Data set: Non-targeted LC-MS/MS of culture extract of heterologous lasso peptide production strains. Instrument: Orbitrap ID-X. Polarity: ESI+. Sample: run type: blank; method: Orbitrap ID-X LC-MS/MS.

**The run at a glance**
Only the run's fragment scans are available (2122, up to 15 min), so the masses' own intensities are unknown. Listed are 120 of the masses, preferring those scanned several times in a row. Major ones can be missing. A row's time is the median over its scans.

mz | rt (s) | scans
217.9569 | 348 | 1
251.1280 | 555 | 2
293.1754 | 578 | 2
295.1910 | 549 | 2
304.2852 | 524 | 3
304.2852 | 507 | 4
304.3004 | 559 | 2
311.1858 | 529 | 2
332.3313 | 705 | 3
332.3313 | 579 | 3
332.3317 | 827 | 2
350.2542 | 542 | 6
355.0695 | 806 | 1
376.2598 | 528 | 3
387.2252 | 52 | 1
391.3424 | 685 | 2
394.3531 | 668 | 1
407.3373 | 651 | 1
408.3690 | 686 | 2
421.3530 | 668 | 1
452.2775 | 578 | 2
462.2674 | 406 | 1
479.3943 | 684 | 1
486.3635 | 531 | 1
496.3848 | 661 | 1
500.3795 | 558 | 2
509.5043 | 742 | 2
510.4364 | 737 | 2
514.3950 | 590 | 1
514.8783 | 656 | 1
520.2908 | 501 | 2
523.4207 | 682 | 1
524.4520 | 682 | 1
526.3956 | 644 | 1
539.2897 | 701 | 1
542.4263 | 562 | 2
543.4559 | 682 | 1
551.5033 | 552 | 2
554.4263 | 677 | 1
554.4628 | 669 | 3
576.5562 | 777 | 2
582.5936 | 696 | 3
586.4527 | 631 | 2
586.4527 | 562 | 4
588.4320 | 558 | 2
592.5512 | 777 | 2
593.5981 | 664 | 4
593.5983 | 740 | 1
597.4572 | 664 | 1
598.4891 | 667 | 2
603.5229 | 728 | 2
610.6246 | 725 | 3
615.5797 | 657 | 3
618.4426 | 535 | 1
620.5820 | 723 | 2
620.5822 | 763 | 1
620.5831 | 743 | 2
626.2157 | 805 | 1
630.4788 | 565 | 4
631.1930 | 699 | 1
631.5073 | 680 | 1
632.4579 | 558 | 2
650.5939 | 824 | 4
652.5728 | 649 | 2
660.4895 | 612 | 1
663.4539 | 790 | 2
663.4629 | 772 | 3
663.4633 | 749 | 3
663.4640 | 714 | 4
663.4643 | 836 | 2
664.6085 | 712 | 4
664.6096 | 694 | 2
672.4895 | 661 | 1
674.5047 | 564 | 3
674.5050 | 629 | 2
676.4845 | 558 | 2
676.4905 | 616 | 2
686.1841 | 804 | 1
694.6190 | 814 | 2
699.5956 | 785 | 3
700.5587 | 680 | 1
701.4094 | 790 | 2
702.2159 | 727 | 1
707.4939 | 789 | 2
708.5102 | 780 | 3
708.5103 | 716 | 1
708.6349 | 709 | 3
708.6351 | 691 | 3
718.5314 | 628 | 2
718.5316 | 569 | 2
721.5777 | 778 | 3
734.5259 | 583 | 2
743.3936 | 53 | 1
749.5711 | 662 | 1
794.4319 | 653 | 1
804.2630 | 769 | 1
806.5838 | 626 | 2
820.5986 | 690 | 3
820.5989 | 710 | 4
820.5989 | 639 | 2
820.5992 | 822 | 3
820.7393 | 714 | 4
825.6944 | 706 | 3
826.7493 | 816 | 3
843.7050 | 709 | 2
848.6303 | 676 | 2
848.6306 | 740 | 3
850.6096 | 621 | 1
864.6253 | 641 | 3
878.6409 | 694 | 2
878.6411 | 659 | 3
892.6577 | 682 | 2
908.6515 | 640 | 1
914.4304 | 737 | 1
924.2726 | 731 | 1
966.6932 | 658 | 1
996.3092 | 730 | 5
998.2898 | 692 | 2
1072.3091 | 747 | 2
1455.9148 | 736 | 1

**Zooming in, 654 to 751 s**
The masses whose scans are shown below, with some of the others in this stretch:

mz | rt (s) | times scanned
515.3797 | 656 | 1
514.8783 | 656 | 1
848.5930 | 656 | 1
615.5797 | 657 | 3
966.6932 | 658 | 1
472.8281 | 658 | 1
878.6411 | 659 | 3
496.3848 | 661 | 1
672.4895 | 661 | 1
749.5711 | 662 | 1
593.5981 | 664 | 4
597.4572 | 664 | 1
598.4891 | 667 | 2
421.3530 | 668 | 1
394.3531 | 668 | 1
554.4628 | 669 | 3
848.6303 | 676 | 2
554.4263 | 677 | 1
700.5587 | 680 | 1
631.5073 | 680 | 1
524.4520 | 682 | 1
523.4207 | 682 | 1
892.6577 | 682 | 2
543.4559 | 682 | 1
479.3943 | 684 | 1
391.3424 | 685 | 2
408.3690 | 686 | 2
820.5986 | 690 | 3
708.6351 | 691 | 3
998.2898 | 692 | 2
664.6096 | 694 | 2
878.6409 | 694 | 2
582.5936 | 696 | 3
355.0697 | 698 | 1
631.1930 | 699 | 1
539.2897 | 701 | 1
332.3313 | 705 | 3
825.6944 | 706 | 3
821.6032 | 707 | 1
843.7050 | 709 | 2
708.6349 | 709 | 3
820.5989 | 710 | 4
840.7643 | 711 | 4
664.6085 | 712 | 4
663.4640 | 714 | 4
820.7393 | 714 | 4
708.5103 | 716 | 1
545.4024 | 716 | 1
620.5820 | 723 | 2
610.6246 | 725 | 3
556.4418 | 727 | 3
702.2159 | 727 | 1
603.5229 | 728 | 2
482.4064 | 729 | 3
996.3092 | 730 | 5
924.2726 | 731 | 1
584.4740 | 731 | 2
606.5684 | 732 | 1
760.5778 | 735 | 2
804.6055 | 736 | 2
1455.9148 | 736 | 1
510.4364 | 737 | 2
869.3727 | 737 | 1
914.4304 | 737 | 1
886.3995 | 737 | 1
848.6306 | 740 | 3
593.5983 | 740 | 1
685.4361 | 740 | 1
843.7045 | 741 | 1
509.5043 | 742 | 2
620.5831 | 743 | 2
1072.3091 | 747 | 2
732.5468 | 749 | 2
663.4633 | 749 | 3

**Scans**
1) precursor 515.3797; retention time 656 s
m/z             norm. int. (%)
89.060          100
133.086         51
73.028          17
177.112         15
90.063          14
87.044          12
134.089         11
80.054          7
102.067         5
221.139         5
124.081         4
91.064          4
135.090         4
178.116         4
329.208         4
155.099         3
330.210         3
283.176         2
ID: Low-mass fragments fit 89.060 C4H9O2+, 87.044 C4H7O2+, 73.028 C3H5O2+.

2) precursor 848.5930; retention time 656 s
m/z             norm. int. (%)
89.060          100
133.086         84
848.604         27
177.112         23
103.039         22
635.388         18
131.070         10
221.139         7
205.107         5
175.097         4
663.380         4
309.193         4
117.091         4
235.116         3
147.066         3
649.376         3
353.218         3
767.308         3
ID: Low-mass fragments fit 131.070 C6H11O3+, 103.039 C4H7O3+, 89.060 C4H9O2+.

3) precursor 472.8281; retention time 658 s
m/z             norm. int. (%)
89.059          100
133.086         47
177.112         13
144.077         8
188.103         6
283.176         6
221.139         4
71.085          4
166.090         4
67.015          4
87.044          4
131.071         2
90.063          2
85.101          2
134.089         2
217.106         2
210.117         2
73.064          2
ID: Low-mass fragments fit 89.059 C4H9O2+.

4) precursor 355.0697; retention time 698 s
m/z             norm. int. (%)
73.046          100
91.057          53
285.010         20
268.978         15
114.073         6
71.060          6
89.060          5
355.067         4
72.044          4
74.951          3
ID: Reads as siloxane background ion. Confidence 0.95.

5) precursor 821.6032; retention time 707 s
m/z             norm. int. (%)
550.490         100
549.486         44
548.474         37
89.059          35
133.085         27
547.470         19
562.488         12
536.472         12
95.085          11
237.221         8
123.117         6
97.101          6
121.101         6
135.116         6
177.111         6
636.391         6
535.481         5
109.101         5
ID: Low-mass fragments fit 135.116 C10H15+, 123.117 C9H15+, 121.101 C9H13+, 109.101 C8H13+, 97.101 C7H13+, 95.085 C7H11+, 89.059 C4H9O2+.

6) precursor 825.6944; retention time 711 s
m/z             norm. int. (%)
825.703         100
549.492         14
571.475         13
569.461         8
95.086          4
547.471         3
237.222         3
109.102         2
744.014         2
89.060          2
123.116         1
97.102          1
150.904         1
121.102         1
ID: Low-mass fragments fit 123.116 C9H15+, 121.102 C9H13+, 109.102 C8H13+, 95.086 C7H11+, 89.060 C4H9O2+.

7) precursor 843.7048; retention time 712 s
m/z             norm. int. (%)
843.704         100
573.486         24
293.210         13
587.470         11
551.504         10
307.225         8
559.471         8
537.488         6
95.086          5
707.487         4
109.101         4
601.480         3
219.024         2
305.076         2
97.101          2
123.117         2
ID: Low-mass fragments fit 123.117 C9H15+, 109.101 C8H13+, 97.101 C7H13+, 95.086 C7H11+.

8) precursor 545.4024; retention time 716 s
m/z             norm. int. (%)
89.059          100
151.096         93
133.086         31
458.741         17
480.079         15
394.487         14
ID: Tentatively CCCCCCCCCCCCCCOCCOCCOCCOCCOCCOCCOCCO or a related isomer (C28H58O8, [M+Na]+). Another ion of the same compound would help confirm this. Confidence 0.54.
Peaks:
  m/z 151.096 C6H15O4+

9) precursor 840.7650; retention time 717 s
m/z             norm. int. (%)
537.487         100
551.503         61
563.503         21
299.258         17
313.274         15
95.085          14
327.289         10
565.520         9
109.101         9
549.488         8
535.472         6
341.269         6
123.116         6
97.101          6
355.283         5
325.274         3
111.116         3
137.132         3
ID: Ion formula probably C51H102NO7+.
Peaks:
  m/z 565.520 C36H69O4+
  m/z 551.503 C35H67O4+
  m/z 537.487 C34H65O4+
  m/z 355.283 C21H39O4+
  m/z 341.269 C20H37O4+
  m/z 327.289 C20H39O3+
  m/z 313.274 C19H37O3+
  m/z 299.258 C18H35O3+
  m/z 123.116 C9H15+
  m/z 109.101 C8H13+
  m/z 97.101 C7H13+
  m/z 95.085 C7H11+

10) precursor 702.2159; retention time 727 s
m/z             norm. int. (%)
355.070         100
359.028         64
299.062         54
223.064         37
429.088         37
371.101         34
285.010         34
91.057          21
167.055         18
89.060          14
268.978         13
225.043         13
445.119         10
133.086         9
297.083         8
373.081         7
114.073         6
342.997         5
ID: Reads as siloxane background ion. Confidence 0.95.

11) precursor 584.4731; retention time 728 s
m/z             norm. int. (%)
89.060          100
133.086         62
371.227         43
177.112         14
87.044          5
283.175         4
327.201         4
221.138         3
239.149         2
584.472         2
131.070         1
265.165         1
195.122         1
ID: Tentatively CCCCCCCCCCCCCCOCCOCCOCCOCCOCCOCCOCCOCCO or a related isomer (C30H62O9, [M+NH4]+). Confidence 0.60.
Peaks:
  m/z 584.472 C30H66NO9+ precursor
  m/z 371.227 C16H35O9+
  m/z 283.175 C12H27O7+
  m/z 89.060 C4H9O2+
  m/z 87.044 C4H7O2+

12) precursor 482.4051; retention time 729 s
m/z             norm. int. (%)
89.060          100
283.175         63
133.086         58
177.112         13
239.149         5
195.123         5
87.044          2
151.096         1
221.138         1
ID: Ion C25H56NO7+, likely [M+NH4]+ of C25H52O7; structure open. Confidence 0.89.
Peaks:
  m/z 283.175 C12H27O7+
  m/z 239.149 C10H23O6+
  m/z 195.123 C8H19O5+
Chance of each structure for C25H52O7 [M+NH4]+:
  CCCCCCCCCCCCCOCCOCCOCCOCCOCCOCCO 27%
  CCCCCCCCCCCC(C)OCCOCCOCCOCCOCCOCCO (in silico) 8%
  none of these 65%

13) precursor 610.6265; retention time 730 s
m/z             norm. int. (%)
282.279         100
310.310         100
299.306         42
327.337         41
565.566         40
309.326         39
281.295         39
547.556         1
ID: Precursor loses C2H7N to 565.566. Candidate ion formulas, none certain: C38H80N3O2+, score 0.66. If right, neutral C38H79N3O2, [M+H]+. Under C38H80N3O2+: fragments: 565.566 C36H73N2O2+, 327.337 C20H43N2O+, 310.310 C20H40NO+, 309.326 C20H41N2+, 299.306 C18H39N2O+, 282.279 C18H36NO+, 281.295 C18H37N2+.

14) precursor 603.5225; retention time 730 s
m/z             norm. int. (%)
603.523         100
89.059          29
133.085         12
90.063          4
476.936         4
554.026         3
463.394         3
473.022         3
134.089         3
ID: Low-mass fragments fit 89.059 C4H9O2+. Candidate ion formulas, none certain: C35H71O7+, score 0.17.

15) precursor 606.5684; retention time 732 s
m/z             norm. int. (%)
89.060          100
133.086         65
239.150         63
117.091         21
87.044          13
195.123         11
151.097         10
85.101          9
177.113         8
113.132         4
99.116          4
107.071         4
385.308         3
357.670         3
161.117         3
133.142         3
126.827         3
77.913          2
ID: Ion formula probably C35H76NO6+. Confidence 0.67.
Peaks:
  m/z 239.150 C10H23O6+
  m/z 195.123 C8H19O5+
  m/z 151.097 C6H15O4+
  m/z 117.091 C6H13O2+
  m/z 113.132 C8H17+
  m/z 99.116 C7H15+
  m/z 87.044 C4H7O2+
  m/z 85.101 C6H13+
Chance of each structure for C35H72O6 [M+NH4]+:
  CCCCCCCCCCCCCCCCCCCCCCCCCOCCOCCOCCOCCOCCO (in silico) 17%
  none of these 83%

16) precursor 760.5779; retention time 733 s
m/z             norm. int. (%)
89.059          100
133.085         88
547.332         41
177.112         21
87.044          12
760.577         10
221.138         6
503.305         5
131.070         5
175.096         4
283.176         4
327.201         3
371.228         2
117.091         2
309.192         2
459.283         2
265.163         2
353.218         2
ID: Ion C38H82NO13+, likely [M+NH4]+ of C38H78O13; structure open. Confidence 0.81. Class: Organooxygen compounds.
Peaks:
  m/z 760.577 C38H82NO13+ precursor
  m/z 547.332 C24H51O13+
  m/z 503.305 C22H47O12+
  m/z 221.138 C10H21O5+
  m/z 131.070 C6H11O3+
  m/z 89.059 C4H9O2+
  m/z 87.044 C4H7O2+
Chance of each structure for C38H78O13 [M+NH4]+:
  CCCCCCCCCCCCCCOCCOCCOCCOCCOCCOCCOCCOCCOCCOCCOCCOCCO 36%
  CCCCCCCCCCCCC(C)OCCOCCOCCOCCOCCOCCOCCOCCOCCOCCOCCOCCO (in silico) 3%
  none of these 61%

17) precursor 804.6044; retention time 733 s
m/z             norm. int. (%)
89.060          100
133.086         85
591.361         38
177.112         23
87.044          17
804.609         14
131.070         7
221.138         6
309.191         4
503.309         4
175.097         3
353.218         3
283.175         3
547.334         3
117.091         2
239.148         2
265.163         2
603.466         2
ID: Ion formula probably C40H86NO14+. Confidence 0.50.
Peaks:
  m/z 804.609 C40H86NO14+ precursor
  m/z 309.191 C14H29O7+
  m/z 221.138 C10H21O5+
  m/z 131.070 C6H11O3+
  m/z 89.060 C4H9O2+
  m/z 87.044 C4H7O2+
Chance of each structure for C40H82O14 [M+NH4]+:
  CCCCCCCCCCCCCCOCCOCCOCCOCCOCCOCCOCCOCCOCCOCCOCCOCCOCCO 42%
  none of these 58%

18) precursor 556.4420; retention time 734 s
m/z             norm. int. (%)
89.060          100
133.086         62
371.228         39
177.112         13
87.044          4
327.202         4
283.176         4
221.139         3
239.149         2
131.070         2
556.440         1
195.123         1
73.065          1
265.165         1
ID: [M+NH4]+ of C28H58O9; probably Octaethylene glycol monododecyl ether, CCCCCCCCCCCCOCCOCCOCCOCCOCCOCCOCCOCCO or a near isomer. Confidence 0.74. Class: Organooxygen compounds.
Peaks:
  m/z 556.440 C28H62NO9+ precursor
  m/z 371.228 C16H35O9+
  m/z 327.202 C14H31O8+
  m/z 89.060 C4H9O2+
  m/z 87.044 C4H7O2+

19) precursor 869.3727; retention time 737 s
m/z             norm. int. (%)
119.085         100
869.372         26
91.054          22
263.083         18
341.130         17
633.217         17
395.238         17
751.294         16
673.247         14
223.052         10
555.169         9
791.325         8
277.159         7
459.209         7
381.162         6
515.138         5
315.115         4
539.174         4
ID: Ion C53H59O7P2+, likely [M+H]+ of C53H58O7P2; structure open. Confidence 0.79.
Peaks:
  m/z 869.372 C53H59O7P2+ precursor
  m/z 791.325 C47H53O7P2+
  m/z 395.238 C29H31O+
  m/z 341.130 C20H22O3P+
  m/z 315.115 C18H20O3P+
  m/z 277.159 C20H21O+
  m/z 263.083 C14H16O3P+
  m/z 223.052 C11H12O3P+
  m/z 119.085 C9H11+
  m/z 91.054 C7H7+
Chance of each structure for C53H58O7P2 [M+H]+:
  CC(C)(c1ccccc1)c1ccc(OP2OCC3(CO2)COP(=O)(Oc2ccc(C(C)(C)c4ccccc4)cc2C(C)(C)c2ccccc2)OC3)c(C(C)(C)c2ccccc2)c1 (in silico) 15%
  none of these 85%

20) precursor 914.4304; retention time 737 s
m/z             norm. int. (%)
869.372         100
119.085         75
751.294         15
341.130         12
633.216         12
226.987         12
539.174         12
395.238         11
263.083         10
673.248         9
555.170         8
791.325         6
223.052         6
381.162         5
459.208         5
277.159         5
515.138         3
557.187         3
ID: Precursor loses C2H7N to 869.372. Low-mass fragments fit 119.085 C9H11+.

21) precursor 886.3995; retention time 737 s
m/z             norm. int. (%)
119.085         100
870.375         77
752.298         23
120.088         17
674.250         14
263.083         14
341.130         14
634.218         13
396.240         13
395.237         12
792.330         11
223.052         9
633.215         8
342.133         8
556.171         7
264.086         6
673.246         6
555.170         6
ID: Appears at about the same time as scan 19, and the two masses fit one molecule, C53H58O7P2, as [M+H]+ there and [M+NH4]+ here. That would make the ion C53H62NO7P2+.
Peaks:
  m/z 792.330 C47H54O7P2+•
  m/z 673.246 C38H43O7P2+
  m/z 633.215 C35H39O7P2+
  m/z 396.240 C18H40NO4P2+
  m/z 395.237 C29H31O+
  m/z 341.130 C20H22O3P+
  m/z 263.083 C14H16O3P+
  m/z 223.052 C11H12O3P+
  m/z 119.085 C9H11+
Chance of each structure for C53H58O7P2 [M+NH4]+:
  CC(C)(c1ccccc1)c1ccc(OP2OCC3(CO2)COP(=O)(Oc2ccc(C(C)(C)c4ccccc4)cc2C(C)(C)c2ccccc2)OC3)c(C(C)(C)c2ccccc2)c1 (in silico) 9%
  CC(C)(c1ccccc1)c1ccc(OP2(=O)OCC3(CO2)COP(=O)(c2ccc(C(C)(C)c4ccccc4)cc2C(C)(C)c2ccccc2)OC3)c(C(C)(C)c2ccccc2)c1 (in silico) 4%
  none of these 87%

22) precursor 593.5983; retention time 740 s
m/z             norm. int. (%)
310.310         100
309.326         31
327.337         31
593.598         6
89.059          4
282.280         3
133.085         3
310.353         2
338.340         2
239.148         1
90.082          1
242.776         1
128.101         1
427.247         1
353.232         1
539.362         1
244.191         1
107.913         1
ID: [M+H]+ of C38H76N2O2; probably CCCCCCCCCCCCCCCCCC(=O)NCCNC(=O)CCCCCCCCCCCCCCCCC or a near isomer. Confidence 0.74.
Peaks:
  m/z 593.598 C38H77N2O2+ precursor
  m/z 327.337 C20H43N2O+
  m/z 310.310 C20H40NO+
  m/z 309.326 C20H41N2+

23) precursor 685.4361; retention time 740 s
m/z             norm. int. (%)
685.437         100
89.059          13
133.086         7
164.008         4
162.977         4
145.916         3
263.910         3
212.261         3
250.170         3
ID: Ion formula probably C42H63NaO4P+. Another ion of the same compound would help confirm this.

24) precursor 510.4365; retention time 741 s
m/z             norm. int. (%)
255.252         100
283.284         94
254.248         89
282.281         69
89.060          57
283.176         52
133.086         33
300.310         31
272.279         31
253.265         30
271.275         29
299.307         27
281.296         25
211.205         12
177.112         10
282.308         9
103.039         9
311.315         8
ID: Ion formula C27H60NO7+; adduct and structure open.

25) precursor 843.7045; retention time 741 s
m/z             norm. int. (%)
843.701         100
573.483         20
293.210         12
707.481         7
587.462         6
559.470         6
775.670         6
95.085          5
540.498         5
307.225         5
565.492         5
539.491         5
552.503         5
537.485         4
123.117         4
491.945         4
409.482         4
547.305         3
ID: Low-mass fragments fit 123.117 C9H15+, 95.085 C7H11+.

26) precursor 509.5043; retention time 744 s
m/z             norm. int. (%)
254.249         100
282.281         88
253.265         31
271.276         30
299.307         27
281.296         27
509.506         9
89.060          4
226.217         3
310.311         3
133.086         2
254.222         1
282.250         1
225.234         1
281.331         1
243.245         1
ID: Ion formula C32H65N2O2+; adduct and structure open. This scan alone may not settle the call.

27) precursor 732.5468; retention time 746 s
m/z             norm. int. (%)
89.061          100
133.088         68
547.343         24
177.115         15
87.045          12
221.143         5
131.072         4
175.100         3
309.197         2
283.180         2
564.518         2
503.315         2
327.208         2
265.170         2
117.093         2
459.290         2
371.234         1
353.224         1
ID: Ion formula probably C36H78NO13+. This scan alone may not settle the call.

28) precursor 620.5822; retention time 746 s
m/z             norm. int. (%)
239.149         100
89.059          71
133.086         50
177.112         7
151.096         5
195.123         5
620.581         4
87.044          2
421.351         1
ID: Low-mass fragments fit 89.059 C4H9O2+.

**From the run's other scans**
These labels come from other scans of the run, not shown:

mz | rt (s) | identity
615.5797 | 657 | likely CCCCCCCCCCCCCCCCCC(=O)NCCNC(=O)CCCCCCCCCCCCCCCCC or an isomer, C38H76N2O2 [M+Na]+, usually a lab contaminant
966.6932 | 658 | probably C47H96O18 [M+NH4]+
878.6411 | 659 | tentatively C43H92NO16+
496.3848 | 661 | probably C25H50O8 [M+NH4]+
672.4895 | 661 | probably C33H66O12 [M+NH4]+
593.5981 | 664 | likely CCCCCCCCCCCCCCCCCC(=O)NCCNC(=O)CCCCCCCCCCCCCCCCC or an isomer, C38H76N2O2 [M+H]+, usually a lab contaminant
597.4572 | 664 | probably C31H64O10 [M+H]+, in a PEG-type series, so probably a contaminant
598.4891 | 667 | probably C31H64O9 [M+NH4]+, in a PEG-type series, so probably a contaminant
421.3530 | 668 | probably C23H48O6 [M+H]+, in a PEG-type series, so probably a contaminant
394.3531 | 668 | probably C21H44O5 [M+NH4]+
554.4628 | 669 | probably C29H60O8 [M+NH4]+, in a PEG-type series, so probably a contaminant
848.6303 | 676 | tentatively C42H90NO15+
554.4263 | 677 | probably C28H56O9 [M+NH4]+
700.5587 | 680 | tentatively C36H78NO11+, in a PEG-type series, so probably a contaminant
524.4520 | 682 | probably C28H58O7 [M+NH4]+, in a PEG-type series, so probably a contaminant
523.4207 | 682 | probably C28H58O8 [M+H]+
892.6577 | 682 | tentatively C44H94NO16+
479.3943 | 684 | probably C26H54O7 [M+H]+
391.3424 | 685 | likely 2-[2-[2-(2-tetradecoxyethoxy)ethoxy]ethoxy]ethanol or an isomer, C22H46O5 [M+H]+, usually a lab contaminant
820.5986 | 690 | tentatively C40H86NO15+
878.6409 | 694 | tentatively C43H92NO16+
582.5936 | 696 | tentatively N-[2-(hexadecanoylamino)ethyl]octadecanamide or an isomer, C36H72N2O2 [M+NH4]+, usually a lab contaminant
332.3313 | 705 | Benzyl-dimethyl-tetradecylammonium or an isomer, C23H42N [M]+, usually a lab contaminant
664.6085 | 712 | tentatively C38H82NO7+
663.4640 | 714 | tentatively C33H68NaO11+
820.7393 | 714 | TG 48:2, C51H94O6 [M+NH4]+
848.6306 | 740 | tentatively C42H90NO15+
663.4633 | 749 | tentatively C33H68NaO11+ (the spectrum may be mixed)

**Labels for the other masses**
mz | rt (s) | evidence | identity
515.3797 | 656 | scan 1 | not assigned
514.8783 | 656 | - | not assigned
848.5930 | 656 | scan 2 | not assigned
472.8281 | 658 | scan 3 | not assigned
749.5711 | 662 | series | probably an ethoxylated polymer, one of a series 44.026 Da apart in neutral mass
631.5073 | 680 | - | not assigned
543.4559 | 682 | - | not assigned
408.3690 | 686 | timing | probably [M+NH4]+ of the molecule that gives 391.3424 (C22H46O5), usually a lab contaminant
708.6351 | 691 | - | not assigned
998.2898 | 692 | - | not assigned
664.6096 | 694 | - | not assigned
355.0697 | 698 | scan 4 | probably a siloxane background ion
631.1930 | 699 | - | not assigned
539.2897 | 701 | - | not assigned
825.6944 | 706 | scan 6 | not assigned
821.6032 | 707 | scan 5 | not assigned
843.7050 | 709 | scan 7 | not assigned
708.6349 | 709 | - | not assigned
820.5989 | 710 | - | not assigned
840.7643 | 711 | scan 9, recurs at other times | tentatively C51H102NO7+ (perhaps background, or a peak's tail)
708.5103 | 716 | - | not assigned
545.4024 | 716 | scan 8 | tentatively CCCCCCCCCCCCCCOCCOCCOCCOCCOCCOCCOCCO or an isomer, C28H58O8 [M+Na]+, usually a lab contaminant
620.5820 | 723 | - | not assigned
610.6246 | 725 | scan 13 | not assigned
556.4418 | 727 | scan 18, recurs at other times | likely Octaethylene glycol monododecyl ether or an isomer, C28H58O9 [M+NH4]+, usually a lab contaminant (perhaps background, or a peak's tail)
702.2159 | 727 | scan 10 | probably a siloxane background ion
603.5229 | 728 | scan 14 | not assigned
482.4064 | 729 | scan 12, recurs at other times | probably C25H52O7 [M+NH4]+ (perhaps background, or a peak's tail)
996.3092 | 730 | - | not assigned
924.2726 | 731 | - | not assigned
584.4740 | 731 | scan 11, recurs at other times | tentatively CCCCCCCCCCCCCCOCCOCCOCCOCCOCCOCCOCCOCCO or an isomer, C30H62O9 [M+NH4]+, usually a lab contaminant (perhaps background, or a peak's tail)
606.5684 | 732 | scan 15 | tentatively C35H76NO6+
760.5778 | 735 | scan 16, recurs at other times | probably C38H78O13 [M+NH4]+ (perhaps background, or a peak's tail)
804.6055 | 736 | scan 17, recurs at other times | tentatively C40H86NO14+ (perhaps background, or a peak's tail)
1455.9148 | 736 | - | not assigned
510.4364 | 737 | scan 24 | probably C27H60NO7+
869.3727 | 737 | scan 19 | probably C53H58O7P2 [M+H]+
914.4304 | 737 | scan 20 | not assigned
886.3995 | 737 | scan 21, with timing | probably [M+NH4]+ of the molecule that gives 869.3727 (C53H58O7P2)
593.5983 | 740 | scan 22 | likely CCCCCCCCCCCCCCCCCC(=O)NCCNC(=O)CCCCCCCCCCCCCCCCC or an isomer, C38H76N2O2 [M+H]+, usually a lab contaminant
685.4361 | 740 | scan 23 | tentatively C42H63NaO4P+
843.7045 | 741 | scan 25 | not assigned
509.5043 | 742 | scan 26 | probably C32H65N2O2+
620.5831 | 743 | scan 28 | not assigned
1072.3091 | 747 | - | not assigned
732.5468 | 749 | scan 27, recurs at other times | tentatively C36H78NO13+ (perhaps background, or a peak's tail)

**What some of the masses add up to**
- At 685 s, 2 masses probably come from one molecule, likely 2-[2-[2-(2-tetradecoxyethoxy)ethoxy]ethoxy]ethanol or an isomer (C22H46O5), usually a lab contaminant: 391.3424 [M+H]+ and 408.3690 [M+NH4]+.
- At 737 s, 2 masses probably come from one molecule, C53H58O7P2: 869.3727 [M+H]+ and 886.3995 [M+NH4]+.